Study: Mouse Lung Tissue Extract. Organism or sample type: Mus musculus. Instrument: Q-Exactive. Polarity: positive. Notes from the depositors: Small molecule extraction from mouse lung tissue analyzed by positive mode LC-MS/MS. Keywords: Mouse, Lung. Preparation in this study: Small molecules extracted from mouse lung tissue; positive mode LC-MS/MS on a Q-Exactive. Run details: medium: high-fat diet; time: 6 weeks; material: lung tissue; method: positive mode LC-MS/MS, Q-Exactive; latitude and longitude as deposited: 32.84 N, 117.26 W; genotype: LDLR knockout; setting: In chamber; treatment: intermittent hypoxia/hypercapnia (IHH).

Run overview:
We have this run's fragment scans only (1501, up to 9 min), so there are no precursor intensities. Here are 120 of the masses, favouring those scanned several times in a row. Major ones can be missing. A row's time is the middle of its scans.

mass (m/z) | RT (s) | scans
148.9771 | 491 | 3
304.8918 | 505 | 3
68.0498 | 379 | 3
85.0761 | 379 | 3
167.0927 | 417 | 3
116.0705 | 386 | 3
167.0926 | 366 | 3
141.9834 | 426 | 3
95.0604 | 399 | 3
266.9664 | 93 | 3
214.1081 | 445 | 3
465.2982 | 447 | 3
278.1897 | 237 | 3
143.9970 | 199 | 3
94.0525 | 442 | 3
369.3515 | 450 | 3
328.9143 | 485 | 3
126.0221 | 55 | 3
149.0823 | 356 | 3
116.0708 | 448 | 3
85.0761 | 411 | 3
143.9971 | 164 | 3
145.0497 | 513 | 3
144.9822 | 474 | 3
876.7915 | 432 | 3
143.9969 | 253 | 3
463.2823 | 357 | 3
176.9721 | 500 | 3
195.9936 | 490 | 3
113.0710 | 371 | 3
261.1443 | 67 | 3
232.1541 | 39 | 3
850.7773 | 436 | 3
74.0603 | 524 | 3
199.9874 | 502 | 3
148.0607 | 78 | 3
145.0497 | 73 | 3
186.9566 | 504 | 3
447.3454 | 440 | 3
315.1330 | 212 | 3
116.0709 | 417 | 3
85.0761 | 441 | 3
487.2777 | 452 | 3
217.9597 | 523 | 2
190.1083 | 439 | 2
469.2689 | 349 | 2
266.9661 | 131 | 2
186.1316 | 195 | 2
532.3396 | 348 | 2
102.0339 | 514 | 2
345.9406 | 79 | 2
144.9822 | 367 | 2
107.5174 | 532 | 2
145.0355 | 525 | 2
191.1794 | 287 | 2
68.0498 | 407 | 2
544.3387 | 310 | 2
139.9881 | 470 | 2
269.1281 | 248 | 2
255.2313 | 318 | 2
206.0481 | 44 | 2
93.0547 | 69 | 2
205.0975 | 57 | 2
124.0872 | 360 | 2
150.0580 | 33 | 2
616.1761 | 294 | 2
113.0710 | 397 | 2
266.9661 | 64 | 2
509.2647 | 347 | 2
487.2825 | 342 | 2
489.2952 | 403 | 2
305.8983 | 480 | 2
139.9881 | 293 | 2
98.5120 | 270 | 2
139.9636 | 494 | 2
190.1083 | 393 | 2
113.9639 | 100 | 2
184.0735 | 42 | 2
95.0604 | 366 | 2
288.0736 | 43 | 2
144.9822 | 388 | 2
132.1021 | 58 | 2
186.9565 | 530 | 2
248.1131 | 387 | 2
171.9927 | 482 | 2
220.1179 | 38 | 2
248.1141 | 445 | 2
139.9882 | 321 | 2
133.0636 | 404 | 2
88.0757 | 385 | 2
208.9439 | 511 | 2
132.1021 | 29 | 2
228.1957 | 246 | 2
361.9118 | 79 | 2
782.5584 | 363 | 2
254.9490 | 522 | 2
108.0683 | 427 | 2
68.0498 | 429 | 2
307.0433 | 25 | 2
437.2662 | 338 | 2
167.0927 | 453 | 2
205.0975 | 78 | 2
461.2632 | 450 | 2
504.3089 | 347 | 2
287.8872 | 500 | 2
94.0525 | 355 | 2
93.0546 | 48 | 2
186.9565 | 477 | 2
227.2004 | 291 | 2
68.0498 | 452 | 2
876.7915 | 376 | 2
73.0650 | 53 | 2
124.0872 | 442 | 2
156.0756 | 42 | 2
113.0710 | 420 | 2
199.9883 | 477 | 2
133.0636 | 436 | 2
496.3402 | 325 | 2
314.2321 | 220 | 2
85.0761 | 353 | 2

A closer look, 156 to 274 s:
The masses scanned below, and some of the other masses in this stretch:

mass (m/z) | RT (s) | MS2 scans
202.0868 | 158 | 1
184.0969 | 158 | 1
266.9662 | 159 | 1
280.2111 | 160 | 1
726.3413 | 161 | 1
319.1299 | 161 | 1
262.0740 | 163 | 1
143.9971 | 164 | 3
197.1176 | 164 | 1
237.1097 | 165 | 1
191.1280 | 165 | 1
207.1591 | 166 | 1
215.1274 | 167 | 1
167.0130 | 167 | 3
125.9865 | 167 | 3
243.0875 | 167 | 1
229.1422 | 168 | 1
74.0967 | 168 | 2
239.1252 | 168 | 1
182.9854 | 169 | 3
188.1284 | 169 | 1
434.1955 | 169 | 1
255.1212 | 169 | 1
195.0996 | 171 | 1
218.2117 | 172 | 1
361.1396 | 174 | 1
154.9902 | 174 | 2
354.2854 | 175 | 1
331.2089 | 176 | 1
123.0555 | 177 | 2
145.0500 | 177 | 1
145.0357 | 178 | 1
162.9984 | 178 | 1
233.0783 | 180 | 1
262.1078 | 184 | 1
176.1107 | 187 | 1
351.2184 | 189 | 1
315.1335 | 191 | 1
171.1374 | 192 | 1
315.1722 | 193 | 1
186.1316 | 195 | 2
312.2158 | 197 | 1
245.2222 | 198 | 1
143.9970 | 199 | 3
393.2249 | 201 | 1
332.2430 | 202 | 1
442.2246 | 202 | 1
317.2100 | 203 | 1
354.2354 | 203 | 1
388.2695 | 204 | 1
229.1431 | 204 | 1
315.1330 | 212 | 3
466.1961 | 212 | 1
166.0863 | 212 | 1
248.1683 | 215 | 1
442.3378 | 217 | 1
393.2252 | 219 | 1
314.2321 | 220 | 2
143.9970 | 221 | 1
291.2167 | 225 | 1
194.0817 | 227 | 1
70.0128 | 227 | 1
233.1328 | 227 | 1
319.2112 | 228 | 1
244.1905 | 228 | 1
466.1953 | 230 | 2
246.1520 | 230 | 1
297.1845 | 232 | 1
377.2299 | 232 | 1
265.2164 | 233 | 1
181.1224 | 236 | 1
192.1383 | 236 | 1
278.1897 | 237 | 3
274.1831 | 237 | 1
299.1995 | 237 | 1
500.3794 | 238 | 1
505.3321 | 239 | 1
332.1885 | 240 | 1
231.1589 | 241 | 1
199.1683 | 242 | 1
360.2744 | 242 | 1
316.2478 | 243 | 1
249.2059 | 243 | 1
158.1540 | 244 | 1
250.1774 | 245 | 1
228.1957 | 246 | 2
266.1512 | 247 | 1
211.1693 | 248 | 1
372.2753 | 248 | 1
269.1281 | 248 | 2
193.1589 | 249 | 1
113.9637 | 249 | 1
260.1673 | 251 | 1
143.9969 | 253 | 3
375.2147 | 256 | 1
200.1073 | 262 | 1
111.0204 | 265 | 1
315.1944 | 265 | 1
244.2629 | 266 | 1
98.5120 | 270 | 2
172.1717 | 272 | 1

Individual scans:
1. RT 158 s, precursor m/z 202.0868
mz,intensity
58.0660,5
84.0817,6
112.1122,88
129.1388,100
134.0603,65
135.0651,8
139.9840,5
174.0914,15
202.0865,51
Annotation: Precursor loses CO to 174.0914. Peaks explained: 174.0914 C11H12NO+, 134.0603 C8H8NO+. Ion formula C12H12NO2+; adduct and structure open. Some main peaks are unassigned, so the spectrum may be mixed.

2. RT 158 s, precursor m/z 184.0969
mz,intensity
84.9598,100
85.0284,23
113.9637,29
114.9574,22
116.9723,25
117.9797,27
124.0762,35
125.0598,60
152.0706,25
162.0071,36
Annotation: Precursor loses CH4O to 152.0706, C2H4O2 to 124.0762. Fragment formulas: 152.0706 C8H10NO2+, 125.0598 C7H9O2+, 124.0762 C7H10NO+, 85.0284 C4H5O2+. Likely formula C9H13NO3 ([M+H]+, ion C9H14NO3+). Some main peaks are unassigned, so the spectrum may be mixed.

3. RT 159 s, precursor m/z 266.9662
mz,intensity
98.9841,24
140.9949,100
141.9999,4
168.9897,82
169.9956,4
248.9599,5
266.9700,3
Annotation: Precursor loses H3PO4 to 168.9897. Peaks explained: 168.9897 C3H6O6P+, 140.9949 C2H6O5P+, 98.9841 H4O4P+. [M+H]+ of C3H8O10P2, probably 2,3-Bisphosphoglyceric acid, O=C(O)C(COP(=O)(O)O)OP(=O)(O)O. Estimated probability 0.77.
Structure candidates for C3H8O10P2 [M+H]+, most likely first:
2,3-Bisphosphoglyceric acid, O=C(O)C(COP(=O)(O)O)OP(=O)(O)O 0.77
1,3-Bisphosphoglyceric acid, O=C(OP(=O)(O)O)C(O)COP(=O)(O)O 0.09
(1,2-dihydroxy-3-oxo-3-phosphonooxypropyl)phosphonic acid, O=C(OP(=O)(O)O)C(O)C(O)P(=O)(O)O 0.03
not listed 0.11

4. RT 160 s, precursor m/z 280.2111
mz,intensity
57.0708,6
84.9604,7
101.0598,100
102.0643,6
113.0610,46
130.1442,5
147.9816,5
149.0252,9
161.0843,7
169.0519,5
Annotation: Fragments with one fitting formula: 57.0708 C4H9+.

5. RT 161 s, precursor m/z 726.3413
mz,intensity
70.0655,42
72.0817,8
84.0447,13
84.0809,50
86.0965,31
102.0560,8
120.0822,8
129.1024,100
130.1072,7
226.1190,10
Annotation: Fragments with one fitting formula: 102.0560 C4H8NO2+, 86.0965 C5H12N+, 84.0809 C5H10N+, 84.0447 C4H6NO+, 70.0655 C4H8N+. Often a marker: 86.0965 (leucine or isoleucine immonium), 84.0809 (lysine or pipecolate immonium), 70.0655 (proline immonium); isomers are possible.

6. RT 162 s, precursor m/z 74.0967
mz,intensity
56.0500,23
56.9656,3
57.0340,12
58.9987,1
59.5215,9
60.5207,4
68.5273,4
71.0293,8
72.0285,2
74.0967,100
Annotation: Ion formula probably C4H12N+.

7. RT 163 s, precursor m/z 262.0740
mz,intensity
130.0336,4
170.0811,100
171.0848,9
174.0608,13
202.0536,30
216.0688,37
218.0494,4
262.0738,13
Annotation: Precursor loses CH2O2 to 216.0688, C2H4O2 to 202.0536. Fragments: 216.0688 C9H14NO3S+, 202.0536 C8H12NO3S+, 170.0811 C8H12NO3+. Ion formula probably C10H16NO5S+. Estimated probability 0.75.

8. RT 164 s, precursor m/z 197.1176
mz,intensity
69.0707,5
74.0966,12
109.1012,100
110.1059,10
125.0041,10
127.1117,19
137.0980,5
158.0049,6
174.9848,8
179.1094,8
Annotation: Ion formula probably C11H17O3+. A better scan would help confirm this. Estimated probability 0.87.

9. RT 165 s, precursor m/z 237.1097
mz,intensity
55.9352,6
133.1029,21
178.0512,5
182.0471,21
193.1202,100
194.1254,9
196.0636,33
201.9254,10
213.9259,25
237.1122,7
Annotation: Precursor loses CO2 to 193.1202. Ion formula C11H18NaO4+; adduct and structure open. A better scan would help confirm this. Estimated probability 0.92.

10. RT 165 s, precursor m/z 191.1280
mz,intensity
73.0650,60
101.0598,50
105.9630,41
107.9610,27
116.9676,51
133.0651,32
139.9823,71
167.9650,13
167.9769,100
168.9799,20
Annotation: Assigned product ions: 101.0598 C5H9O2+, 73.0650 C4H9O+. Likely formula C9H18O4 ([M+H]+, ion C9H19O4+). Some main peaks are unassigned, so the spectrum may be mixed.

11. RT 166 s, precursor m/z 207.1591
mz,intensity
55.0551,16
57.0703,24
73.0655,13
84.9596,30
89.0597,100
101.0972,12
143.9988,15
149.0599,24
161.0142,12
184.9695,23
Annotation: Fragments: 89.0597 C4H9O2+, 57.0703 C4H9+. [M+H]+ of C10H22O4, probably Triethylene glycol monobutyl ether, CCCCOCCOCCOCCO. Estimated probability 0.85.
Structure candidates for C10H22O4 [M+H]+, most likely first:
Triethylene glycol monobutyl ether, CCCCOCCOCCOCCO 0.85
not listed 0.15

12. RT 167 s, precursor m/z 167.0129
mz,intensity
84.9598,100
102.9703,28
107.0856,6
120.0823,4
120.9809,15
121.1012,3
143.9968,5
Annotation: Reads as inorganic or metal-containing ion. Estimated probability 0.80.

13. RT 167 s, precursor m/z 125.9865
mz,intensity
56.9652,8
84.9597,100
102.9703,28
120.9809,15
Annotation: Reads as calcium adduct ion (CaC3H4NO2+). Estimated probability 0.65.

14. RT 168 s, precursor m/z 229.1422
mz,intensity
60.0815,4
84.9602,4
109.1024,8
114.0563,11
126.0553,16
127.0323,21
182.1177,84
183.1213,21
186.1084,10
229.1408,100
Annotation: Elutes with scan 11, and together they fit one molecule, C10H22O4, as [M+H]+ there and [M+Na]+ here. That would make the ion C10H22NaO4+.

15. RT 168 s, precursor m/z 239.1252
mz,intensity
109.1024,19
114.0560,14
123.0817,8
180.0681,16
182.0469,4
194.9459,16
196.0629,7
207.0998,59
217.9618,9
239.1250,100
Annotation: Precursor loses CH4O to 207.0998. Fragments: 207.0998 C10H16NaO3+, 123.0817 C8H11O+, 109.1024 C8H13+. Likely formula C11H20O4 ([M+Na]+, ion C11H20NaO4+). Estimated probability 0.82.

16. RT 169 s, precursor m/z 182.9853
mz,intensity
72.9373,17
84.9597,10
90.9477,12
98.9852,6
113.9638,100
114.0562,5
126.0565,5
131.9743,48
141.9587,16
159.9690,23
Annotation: Reads as inorganic or metal-containing ion. Estimated probability 0.80.

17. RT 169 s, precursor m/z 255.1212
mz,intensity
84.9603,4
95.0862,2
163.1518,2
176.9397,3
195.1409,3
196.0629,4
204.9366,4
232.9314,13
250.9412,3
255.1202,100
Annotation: Ion formula C11H20NaO5+; adduct and structure open. This ion alone may not settle the call.

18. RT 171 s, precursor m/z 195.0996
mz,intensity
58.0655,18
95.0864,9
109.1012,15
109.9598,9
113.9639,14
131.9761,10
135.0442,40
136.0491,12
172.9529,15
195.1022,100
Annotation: Peaks explained: 135.0442 C8H7O2+, 109.1012 C8H13+, 95.0864 C7H11+. Likely formula C11H14O3 ([M+H]+, ion C11H15O3+).

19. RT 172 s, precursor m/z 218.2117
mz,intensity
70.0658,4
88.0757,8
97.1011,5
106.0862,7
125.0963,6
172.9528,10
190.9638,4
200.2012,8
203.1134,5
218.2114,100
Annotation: Precursor loses H2O to 200.2012. Assigned product ions: 200.2012 C12H26NO+, 97.1011 C7H13+. Ion formula C12H28NO2+; adduct and structure open.

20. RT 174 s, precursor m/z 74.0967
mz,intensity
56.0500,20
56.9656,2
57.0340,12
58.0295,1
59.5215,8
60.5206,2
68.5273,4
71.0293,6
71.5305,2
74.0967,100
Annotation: Ion formula probably C4H12N+. A better scan would help confirm this.

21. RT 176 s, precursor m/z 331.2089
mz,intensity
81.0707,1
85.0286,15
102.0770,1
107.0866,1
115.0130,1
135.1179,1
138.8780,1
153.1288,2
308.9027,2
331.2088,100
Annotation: [M+Na]+ of C15H32O6; best candidate, uncertain: PPG (5), CC(O)COC(C)COC(C)COC(C)COC(C)CO. This ion alone may not settle the call. Estimated probability 0.64.

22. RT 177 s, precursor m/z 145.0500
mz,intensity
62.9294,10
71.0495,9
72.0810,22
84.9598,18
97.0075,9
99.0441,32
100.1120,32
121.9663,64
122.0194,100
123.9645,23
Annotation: Precursor loses CH2O2 to 99.0441. Ion formula C6H9O4+; adduct and structure open. Some main peaks are unassigned, so the spectrum may be mixed.

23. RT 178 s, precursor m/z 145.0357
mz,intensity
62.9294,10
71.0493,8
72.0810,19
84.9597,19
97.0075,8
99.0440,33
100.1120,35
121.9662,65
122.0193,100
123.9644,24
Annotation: Not annotated.

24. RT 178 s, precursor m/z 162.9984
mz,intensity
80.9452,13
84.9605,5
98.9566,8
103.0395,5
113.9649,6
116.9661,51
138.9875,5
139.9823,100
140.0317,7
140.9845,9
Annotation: Reads as inorganic or metal-containing ion. Estimated probability 0.80.

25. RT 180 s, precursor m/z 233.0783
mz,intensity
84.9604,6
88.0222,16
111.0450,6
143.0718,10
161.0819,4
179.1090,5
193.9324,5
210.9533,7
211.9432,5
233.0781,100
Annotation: Ion formula C11H14NaO4+; adduct and structure open. This ion alone may not settle the call.

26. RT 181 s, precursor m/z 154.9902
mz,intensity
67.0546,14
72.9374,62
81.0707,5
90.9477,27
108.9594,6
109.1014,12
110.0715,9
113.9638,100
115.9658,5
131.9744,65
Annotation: Reads as inorganic or metal-containing ion. Estimated probability 0.80.

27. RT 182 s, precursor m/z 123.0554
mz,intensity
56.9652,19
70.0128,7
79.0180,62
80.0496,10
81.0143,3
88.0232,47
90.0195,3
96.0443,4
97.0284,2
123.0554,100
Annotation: Precursor loses HNCO to 80.0496. Peaks explained: 96.0443 C5H6NO+, 80.0496 C5H6N+, 79.0180 C5H3O+. Likely formula C6H6N2O ([M+H]+, ion C6H7N2O+).

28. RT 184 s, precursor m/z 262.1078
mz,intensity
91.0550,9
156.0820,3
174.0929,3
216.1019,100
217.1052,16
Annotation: Precursor loses CH2O2 to 216.1019. Candidate ion formulas, none certain: C14H16NO4+ 0.96. Top candidate: [M+H]+ of C14H15NO4. Assuming C14H16NO4+: assigned ions: 216.1019 C13H14NO2+, 91.0550 C7H7+.

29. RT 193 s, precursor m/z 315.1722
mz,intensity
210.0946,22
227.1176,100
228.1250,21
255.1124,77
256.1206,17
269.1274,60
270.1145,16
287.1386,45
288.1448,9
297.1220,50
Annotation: Precursor loses C2H7N to 270.1145. Candidate ion formulas, none certain: C18H23N2O3+ 0.09.

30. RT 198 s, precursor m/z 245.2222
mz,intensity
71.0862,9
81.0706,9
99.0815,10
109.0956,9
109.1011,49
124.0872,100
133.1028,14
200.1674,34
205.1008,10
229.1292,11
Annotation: Fragments with one fitting formula: 109.1011 C8H13+, 99.0815 C6H11O+, 71.0862 C5H11+.

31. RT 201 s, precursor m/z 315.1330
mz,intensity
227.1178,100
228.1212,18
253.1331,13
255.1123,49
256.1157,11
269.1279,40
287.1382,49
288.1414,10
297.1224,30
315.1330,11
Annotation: Precursor loses H2O to 297.1224, CO to 287.1382, CH2O2 to 269.1279, C2H4O2 to 255.1123. Fragment formulas: 287.1382 C16H19N2O3+, 227.1178 C14H15N2O+. Likely formula C17H18N2O4 ([M+H]+, ion C17H19N2O4+). Estimated probability 0.80.
Structure candidates for C17H18N2O4 [M+H]+, most likely first:
C=CC1=C(C)C(=O)NC1=Cc1[nH]c(C=O)c(CCC(=O)O)c1C 0.27
C=CC1=C(C)C(=Cc2[nH]c(C=O)c(CCC(=O)O)c2C)NC1=O 0.06
not listed 0.67

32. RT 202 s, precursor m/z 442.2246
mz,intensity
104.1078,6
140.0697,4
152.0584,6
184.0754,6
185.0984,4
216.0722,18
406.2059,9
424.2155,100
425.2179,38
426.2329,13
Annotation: Precursor loses H2O to 424.2155. Fragments with one fitting formula: 104.1078 C5H14NO+.

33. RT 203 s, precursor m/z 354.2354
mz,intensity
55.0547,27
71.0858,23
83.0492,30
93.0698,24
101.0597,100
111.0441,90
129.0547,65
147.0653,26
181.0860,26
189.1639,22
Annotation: Ion formula probably C20H33O5+. What was isolated is the M+1 isotope of that ion. Estimated probability 0.79.

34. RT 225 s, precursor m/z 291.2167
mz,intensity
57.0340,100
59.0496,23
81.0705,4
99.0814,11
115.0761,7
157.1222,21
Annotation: Assigned ions: 157.1222 C9H17O2+, 99.0814 C6H11O+, 59.0496 C3H7O+, 57.0340 C3H5O+. Tentatively C=CCOCC(C)OCC(C)OCC(C)OCC(C)O or a related isomer (C15H30O5, [M+H]+). Estimated probability 0.51.
Structure candidates for C15H30O5 [M+H]+, most likely first:
C=CCOCC(C)OCC(C)OCC(C)OCC(C)O 0.40
2-[2-[2-(2-prop-2-enoxypropoxy)propoxy]propoxy]propan-1-ol, C=CCOC(C)COC(C)COC(C)COC(C)CO 0.18
not listed 0.42

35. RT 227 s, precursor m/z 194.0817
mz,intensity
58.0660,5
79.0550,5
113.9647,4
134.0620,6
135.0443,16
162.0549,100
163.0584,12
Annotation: Precursor loses CH4O to 162.0549. Fragments: 162.0549 C9H8NO2+, 135.0443 C8H7O2+, 79.0550 C6H7+, 58.0660 C3H8N+. Likely formula C10H11NO3 ([M+H]+, ion C10H12NO3+). Estimated probability 0.84.

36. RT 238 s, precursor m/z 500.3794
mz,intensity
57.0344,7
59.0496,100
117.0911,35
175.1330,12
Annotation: Assigned product ions: 175.1330 C9H19O3+, 117.0911 C6H13O2+, 59.0496 C3H7O+. [M+NH4]+ of C24H50O9, probably PPG (8), CC(O)COC(C)COC(C)COC(C)COC(C)COC(C)COC(C)COC(C)CO. Estimated probability 0.72. Likely class: Organooxygen compounds.
Structure candidates for C24H50O9 [M+NH4]+, most likely first:
PPG (8), CC(O)COC(C)COC(C)COC(C)COC(C)COC(C)COC(C)COC(C)CO 0.72
CC(O)COC(C)COC(C)COC(C)COCC(C)OCC(C)OCC(C)OCC(C)O 0.06
not listed 0.22

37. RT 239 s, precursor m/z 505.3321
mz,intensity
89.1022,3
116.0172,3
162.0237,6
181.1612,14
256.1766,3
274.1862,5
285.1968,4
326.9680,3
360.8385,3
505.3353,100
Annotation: Comes out with scan 36, and the two masses fit one molecule, C24H50O9, as [M+NH4]+ there and [M+Na]+ here. That would make the ion C24H50NaO9+.

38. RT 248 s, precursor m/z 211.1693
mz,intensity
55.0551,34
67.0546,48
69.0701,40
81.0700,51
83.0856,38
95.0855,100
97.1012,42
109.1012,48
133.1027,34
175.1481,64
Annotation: Precursor loses 2 H2O to 175.1481. Assigned ions: 175.1481 C13H19+, 109.1012 C8H13+, 95.0855 C7H11+, 81.0700 C6H9+. Probably FA 13:1;O, C13H24O3, as [M+H-H2O]+. Estimated probability 0.72.

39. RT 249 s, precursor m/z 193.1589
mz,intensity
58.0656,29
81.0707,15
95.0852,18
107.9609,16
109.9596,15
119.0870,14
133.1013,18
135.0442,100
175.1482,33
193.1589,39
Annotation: Comes out with scan 38, and together they fit one molecule, C13H24O3, as [M+H-H2O]+ there and [M+H-2H2O]+ here. That would make the ion C13H21O+.

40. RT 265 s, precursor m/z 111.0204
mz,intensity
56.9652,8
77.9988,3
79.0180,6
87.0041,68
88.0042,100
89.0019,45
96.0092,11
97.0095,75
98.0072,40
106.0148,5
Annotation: Fragments with one fitting formula: 96.0092 C4H2NO2+.

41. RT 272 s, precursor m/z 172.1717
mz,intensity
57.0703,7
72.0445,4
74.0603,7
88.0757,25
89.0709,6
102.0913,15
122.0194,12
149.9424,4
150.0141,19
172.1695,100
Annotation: Fragments with one fitting formula: 74.0603 C3H8NO+, 72.0445 C3H6NO+, 57.0703 C4H9+.

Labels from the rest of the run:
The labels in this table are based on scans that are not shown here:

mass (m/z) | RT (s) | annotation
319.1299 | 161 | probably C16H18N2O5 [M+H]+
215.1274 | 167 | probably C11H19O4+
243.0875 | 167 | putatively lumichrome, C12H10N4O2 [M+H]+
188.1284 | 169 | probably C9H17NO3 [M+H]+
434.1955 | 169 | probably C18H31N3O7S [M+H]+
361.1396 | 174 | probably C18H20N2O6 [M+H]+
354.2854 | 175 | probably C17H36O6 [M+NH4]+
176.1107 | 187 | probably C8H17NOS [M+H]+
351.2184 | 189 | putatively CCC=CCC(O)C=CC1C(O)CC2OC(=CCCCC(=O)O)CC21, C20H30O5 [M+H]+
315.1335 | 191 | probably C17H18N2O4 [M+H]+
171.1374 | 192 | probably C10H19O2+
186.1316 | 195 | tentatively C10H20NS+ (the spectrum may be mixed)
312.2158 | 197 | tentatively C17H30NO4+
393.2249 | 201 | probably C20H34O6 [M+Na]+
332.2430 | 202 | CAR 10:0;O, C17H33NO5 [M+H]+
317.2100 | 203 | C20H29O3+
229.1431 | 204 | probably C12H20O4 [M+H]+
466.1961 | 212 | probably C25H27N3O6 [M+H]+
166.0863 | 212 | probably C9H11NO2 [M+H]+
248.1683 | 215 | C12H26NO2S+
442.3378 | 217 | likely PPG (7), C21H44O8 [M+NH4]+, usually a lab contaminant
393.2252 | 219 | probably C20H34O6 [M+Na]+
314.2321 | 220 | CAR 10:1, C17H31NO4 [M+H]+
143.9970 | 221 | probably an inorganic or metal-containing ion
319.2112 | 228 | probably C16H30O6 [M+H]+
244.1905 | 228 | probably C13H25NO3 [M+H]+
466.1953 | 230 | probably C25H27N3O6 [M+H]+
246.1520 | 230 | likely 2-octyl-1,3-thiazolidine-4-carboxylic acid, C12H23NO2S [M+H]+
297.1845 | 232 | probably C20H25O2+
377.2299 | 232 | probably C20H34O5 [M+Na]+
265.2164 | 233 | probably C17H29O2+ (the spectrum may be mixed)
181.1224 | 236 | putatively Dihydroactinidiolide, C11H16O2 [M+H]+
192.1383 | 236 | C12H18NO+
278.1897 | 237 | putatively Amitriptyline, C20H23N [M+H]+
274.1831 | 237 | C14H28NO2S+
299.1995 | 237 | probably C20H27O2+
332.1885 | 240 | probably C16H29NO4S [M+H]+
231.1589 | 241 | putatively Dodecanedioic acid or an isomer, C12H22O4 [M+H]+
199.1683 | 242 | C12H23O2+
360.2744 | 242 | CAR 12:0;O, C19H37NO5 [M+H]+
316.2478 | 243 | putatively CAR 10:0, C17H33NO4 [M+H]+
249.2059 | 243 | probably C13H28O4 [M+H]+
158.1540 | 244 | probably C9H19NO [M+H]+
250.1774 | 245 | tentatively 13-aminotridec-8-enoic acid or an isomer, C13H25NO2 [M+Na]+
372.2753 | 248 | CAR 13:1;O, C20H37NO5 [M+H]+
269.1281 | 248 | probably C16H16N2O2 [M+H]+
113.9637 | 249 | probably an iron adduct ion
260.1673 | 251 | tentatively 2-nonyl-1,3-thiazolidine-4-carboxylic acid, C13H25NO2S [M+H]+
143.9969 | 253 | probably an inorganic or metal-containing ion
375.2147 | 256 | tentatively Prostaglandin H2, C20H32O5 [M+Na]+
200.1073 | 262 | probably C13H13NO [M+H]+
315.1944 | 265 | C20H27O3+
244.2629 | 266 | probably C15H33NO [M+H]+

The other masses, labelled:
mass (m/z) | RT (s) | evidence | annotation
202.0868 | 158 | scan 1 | probably C12H12NO2+ (the spectrum may be mixed)
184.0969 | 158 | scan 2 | probably C9H13NO3 [M+H]+ (the spectrum may be mixed)
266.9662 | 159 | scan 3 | likely 2,3-Bisphosphoglyceric acid, C3H8O10P2 [M+H]+
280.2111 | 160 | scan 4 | unknown
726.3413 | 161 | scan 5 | unknown
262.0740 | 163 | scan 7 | tentatively C10H16NO5S+
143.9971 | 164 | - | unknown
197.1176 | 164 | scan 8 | tentatively C11H17O3+
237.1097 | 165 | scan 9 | probably C11H18NaO4+
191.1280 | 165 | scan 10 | probably C9H18O4 [M+H]+ (the spectrum may be mixed)
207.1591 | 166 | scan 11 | likely Triethylene glycol monobutyl ether, C10H22O4 [M+H]+, usually a lab contaminant
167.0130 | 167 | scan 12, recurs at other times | probably an inorganic or metal-containing ion (perhaps background, or a peak's tail)
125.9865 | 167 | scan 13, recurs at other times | probably a calcium adduct ion (perhaps background, or a peak's tail)
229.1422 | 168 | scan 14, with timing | probably [M+Na]+ of the molecule that gives 207.1591 (likely Triethylene glycol monobutyl ether), usually a lab contaminant
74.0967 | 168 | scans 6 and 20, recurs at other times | tentatively C4H12N+ (perhaps background, or a peak's tail)
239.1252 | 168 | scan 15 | probably C11H20O4 [M+Na]+
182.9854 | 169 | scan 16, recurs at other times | probably an inorganic or metal-containing ion (perhaps background, or a peak's tail)
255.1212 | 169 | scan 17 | probably C11H20NaO5+
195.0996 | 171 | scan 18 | probably C11H14O3 [M+H]+
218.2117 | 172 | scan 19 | probably C12H28NO2+
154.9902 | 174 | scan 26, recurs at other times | probably an inorganic or metal-containing ion (perhaps background, or a peak's tail)
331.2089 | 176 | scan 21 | tentatively PPG (5), C15H32O6 [M+Na]+, usually a lab contaminant
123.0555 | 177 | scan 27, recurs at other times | probably C6H6N2O [M+H]+ (perhaps background, or a peak's tail)
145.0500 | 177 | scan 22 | probably C6H9O4+ (the spectrum may be mixed)
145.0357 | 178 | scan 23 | unknown
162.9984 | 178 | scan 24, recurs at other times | probably an inorganic or metal-containing ion (perhaps background, or a peak's tail)
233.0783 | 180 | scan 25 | probably C11H14NaO4+
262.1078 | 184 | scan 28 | unknown
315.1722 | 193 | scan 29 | unknown
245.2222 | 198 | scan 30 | unknown
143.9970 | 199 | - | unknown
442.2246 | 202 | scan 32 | unknown
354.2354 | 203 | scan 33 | perhaps an isotope peak of C20H33O5+
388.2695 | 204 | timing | probably [M+NH4]+ of the molecule that gives 393.2249 (C20H34O6)
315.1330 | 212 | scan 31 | probably C17H18N2O4 [M+H]+
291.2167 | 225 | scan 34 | tentatively C=CCOCC(C)OCC(C)OCC(C)OCC(C)O or an isomer, C15H30O5 [M+H]+, usually a lab contaminant
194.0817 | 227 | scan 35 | probably C10H11NO3 [M+H]+
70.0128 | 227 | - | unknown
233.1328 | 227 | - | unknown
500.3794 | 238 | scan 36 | likely PPG (8), C24H50O9 [M+NH4]+, usually a lab contaminant
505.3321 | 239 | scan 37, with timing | probably [M+Na]+ of the molecule that gives 500.3794 (likely PPG (8)), usually a lab contaminant
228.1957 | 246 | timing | probably [M+H]+ of the molecule that gives 250.1774 (tentatively 13-aminotridec-8-enoic acid or an isomer)
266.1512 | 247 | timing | probably [M+K]+ of the molecule that gives 250.1774 (tentatively 13-aminotridec-8-enoic acid or an isomer)
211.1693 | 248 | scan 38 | likely FA 13:1;O, C13H24O3 [M+H-H2O]+
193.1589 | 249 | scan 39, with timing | probably [M+H-2H2O]+ of the molecule that gives 211.1693 (likely FA 13:1;O)
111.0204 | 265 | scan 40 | unknown
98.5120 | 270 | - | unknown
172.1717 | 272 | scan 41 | unknown

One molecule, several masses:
- At 166 s, 2 masses probably come from one molecule, likely Triethylene glycol monobutyl ether (C10H22O4), usually a lab contaminant: 207.1591 [M+H]+ and 229.1422 [M+Na]+.
- At 201 s, 2 masses probably come from one molecule, C20H34O6: 393.2249 [M+Na]+ and 388.2695 [M+NH4]+.
- At 238 s, 2 masses probably come from one molecule, likely PPG (8) (C24H50O9), usually a lab contaminant: 500.3794 [M+NH4]+ and 505.3321 [M+Na]+.
- At 245 s, 3 masses probably come from one molecule, tentatively 13-aminotridec-8-enoic acid or an isomer (C13H25NO2): 250.1774 [M+Na]+, 228.1957 [M+H]+ and 266.1512 [M+K]+.
- At 248 s, 2 masses probably come from one molecule, likely FA 13:1;O (C13H24O3): 211.1693 [M+H-H2O]+ and 193.1589 [M+H-2H2O]+.